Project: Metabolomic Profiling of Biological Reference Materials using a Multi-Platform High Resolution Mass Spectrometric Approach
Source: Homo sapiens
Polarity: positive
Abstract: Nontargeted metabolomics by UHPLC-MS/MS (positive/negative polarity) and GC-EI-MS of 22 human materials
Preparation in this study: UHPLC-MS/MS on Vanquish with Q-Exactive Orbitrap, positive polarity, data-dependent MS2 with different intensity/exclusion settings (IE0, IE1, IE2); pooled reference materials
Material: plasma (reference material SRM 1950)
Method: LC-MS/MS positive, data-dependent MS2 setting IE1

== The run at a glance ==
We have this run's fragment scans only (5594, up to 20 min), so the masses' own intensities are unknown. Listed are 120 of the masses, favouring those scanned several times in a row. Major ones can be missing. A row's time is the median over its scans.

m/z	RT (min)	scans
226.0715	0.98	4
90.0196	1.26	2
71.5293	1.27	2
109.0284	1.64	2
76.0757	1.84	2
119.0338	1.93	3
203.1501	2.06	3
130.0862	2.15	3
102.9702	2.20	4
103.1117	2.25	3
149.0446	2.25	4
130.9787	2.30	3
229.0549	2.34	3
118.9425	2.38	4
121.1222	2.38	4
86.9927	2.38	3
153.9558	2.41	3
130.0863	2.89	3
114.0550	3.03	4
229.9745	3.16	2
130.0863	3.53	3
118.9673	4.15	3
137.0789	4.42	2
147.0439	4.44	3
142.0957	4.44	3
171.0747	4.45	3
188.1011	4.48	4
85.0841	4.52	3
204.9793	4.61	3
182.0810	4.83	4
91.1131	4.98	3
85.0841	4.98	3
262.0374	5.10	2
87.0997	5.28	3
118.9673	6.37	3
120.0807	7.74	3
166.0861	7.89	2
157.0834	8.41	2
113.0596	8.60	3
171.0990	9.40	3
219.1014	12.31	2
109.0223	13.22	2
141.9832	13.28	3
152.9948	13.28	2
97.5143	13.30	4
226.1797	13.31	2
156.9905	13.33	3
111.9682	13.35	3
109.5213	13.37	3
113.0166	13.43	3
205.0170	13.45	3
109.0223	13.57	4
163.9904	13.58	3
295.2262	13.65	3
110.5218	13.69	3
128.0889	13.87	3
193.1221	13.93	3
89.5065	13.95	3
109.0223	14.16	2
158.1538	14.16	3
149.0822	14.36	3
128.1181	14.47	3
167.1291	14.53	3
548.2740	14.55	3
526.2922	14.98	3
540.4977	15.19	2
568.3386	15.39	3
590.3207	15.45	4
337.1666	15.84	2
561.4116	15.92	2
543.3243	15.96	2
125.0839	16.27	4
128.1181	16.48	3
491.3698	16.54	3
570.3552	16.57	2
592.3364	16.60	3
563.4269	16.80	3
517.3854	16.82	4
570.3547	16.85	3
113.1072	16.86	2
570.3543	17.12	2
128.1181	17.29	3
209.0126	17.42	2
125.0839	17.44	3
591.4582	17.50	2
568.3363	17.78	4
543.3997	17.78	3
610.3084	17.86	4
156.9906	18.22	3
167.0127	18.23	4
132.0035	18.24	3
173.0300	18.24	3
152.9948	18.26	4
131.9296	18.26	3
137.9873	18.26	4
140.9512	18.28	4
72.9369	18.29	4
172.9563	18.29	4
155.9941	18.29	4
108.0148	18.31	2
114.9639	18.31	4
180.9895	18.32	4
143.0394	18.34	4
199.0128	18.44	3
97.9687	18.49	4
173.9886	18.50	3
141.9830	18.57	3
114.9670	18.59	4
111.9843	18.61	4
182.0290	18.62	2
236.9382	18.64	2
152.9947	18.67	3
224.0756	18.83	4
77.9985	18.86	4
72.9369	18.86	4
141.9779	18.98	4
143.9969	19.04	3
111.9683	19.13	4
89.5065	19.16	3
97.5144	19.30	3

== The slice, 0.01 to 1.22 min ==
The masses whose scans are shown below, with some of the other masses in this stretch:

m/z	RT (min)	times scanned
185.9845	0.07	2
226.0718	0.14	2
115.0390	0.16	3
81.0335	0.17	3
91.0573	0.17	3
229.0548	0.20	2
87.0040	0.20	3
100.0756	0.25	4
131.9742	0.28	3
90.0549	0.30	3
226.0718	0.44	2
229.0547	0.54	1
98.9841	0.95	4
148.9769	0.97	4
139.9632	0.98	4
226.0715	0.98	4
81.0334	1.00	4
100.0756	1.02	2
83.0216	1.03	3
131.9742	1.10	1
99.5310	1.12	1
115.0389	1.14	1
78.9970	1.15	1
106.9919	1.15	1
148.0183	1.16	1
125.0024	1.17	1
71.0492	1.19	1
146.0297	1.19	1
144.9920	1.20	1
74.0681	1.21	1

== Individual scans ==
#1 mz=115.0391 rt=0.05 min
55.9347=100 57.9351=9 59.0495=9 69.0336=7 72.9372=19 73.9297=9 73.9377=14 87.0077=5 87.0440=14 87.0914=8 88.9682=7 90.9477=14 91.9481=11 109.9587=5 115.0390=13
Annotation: The ion is C5H7O3+. This scan alone may not settle the call. Much of the strong signal is not assigned to this ion.

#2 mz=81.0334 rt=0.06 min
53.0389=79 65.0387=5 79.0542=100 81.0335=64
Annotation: The ion is C5H5O+.

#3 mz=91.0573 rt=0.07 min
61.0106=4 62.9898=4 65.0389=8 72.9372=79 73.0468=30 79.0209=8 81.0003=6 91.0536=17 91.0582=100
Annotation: Losses from the precursor: H2O to 73.0468.

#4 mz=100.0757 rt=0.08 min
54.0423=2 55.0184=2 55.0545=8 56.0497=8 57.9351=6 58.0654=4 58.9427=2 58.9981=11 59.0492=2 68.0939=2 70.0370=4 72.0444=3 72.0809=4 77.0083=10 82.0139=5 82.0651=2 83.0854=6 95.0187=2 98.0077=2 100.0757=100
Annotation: The ion is C5H10NO+.

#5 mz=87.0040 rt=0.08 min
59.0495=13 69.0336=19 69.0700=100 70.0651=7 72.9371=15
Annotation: No annotation.

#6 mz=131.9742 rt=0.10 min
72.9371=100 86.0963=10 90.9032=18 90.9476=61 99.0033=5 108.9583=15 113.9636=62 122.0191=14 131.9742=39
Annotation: Reads as inorganic or metal-containing ion.

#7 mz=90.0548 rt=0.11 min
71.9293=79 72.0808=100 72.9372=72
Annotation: Best ion formula, uncertain: C3H8NO2+. Much of the strong signal is not assigned to this ion.

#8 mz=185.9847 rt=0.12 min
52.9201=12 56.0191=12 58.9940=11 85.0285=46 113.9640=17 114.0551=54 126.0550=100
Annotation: Likely iron adduct ion: FeC5H8NO3+. This scan alone may not settle the call.

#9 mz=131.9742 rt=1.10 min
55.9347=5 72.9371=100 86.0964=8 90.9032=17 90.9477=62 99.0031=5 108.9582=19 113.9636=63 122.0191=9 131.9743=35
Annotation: Reads as inorganic or metal-containing ion.

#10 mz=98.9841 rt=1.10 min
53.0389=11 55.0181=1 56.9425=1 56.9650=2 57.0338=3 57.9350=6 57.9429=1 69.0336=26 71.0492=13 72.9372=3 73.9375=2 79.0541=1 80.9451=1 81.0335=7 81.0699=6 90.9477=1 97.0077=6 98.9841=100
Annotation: Unknown.

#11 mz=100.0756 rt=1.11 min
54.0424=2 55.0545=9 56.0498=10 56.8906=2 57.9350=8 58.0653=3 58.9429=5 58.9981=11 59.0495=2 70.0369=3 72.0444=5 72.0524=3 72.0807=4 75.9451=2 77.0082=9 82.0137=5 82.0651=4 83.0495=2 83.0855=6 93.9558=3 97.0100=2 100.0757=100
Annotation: The ion is C5H10NO+.

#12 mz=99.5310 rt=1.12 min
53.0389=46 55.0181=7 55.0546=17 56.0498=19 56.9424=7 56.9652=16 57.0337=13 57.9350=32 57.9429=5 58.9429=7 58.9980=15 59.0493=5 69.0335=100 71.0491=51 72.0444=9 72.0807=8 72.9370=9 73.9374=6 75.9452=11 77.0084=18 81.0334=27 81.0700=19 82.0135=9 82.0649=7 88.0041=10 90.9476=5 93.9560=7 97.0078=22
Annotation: No annotation.

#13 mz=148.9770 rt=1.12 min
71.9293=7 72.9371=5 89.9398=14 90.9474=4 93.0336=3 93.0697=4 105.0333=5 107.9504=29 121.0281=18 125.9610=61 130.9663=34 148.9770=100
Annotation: Reads as inorganic or metal-containing ion.

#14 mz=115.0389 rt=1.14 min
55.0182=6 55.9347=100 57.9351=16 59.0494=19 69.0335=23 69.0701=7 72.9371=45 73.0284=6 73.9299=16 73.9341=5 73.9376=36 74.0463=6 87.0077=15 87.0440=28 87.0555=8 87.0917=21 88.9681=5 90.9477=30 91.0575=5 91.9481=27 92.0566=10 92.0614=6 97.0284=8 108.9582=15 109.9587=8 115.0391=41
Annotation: The ion is C5H7O3+. This scan alone may not settle the call. Much of the strong signal is not assigned to this ion.

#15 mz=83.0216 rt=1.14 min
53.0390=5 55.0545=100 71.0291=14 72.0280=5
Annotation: Best ion formula, uncertain: CH4N2NaO+. Much of the strong signal is not assigned to this ion.

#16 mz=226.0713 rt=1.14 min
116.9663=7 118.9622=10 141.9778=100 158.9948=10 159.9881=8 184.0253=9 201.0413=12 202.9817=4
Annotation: Ranked ion formulas (unconfirmed): C11H16NS2+, score 0.42.

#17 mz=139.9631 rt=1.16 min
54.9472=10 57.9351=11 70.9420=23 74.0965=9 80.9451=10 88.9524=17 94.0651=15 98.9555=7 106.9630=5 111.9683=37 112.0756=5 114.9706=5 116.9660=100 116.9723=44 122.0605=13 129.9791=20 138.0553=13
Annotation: Reads as inorganic or metal-containing ion.

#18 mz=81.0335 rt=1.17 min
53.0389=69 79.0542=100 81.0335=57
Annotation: The ion is C5H5O+.

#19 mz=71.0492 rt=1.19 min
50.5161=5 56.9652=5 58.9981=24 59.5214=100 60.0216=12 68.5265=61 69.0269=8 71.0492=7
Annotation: Best ion formula, uncertain: C4H7O+. May be an in-source fragment. Much of the strong signal is not assigned to this ion.

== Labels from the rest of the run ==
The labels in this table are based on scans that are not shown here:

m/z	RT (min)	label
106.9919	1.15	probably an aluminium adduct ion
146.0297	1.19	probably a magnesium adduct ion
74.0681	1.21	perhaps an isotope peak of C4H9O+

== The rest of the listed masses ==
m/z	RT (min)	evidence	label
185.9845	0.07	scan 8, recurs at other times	probably an iron adduct ion (perhaps background, or a peak's tail)
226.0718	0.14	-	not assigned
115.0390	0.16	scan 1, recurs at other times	probably C5H7O3+ (the spectrum may be mixed) (perhaps background, or a peak's tail)
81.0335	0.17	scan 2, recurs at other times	probably C5H5O+ (perhaps background, or a peak's tail)
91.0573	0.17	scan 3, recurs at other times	not assigned (perhaps background, or a peak's tail)
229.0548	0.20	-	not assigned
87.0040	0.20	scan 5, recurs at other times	not assigned (perhaps background, or a peak's tail)
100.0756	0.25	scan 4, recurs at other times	probably C5H10NO+ (perhaps background, or a peak's tail)
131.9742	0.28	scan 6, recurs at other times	probably an inorganic or metal-containing ion (perhaps background, or a peak's tail)
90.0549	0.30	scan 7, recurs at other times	tentatively C3H8NO2+ (the spectrum may be mixed) (perhaps background, or a peak's tail)
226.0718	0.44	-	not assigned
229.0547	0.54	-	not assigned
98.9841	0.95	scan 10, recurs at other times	not assigned (perhaps background, or a peak's tail)
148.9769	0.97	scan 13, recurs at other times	probably an inorganic or metal-containing ion (perhaps background, or a peak's tail)
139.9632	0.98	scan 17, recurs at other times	probably an inorganic or metal-containing ion (perhaps background, or a peak's tail)
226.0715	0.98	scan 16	not assigned
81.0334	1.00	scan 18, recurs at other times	probably C5H5O+ (perhaps background, or a peak's tail)
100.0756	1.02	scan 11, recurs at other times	probably C5H10NO+ (perhaps background, or a peak's tail)
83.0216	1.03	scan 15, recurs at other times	tentatively CH4N2NaO+ (the spectrum may be mixed) (perhaps background, or a peak's tail)
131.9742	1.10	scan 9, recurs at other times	probably an inorganic or metal-containing ion (perhaps background, or a peak's tail)
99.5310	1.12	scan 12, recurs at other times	not assigned (perhaps background, or a peak's tail)
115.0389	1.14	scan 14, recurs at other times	probably C5H7O3+ (the spectrum may be mixed) (perhaps background, or a peak's tail)
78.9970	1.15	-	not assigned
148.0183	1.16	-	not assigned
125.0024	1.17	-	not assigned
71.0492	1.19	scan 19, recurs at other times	tentatively C4H7O+ (the spectrum may be mixed) (perhaps background, or a peak's tail)
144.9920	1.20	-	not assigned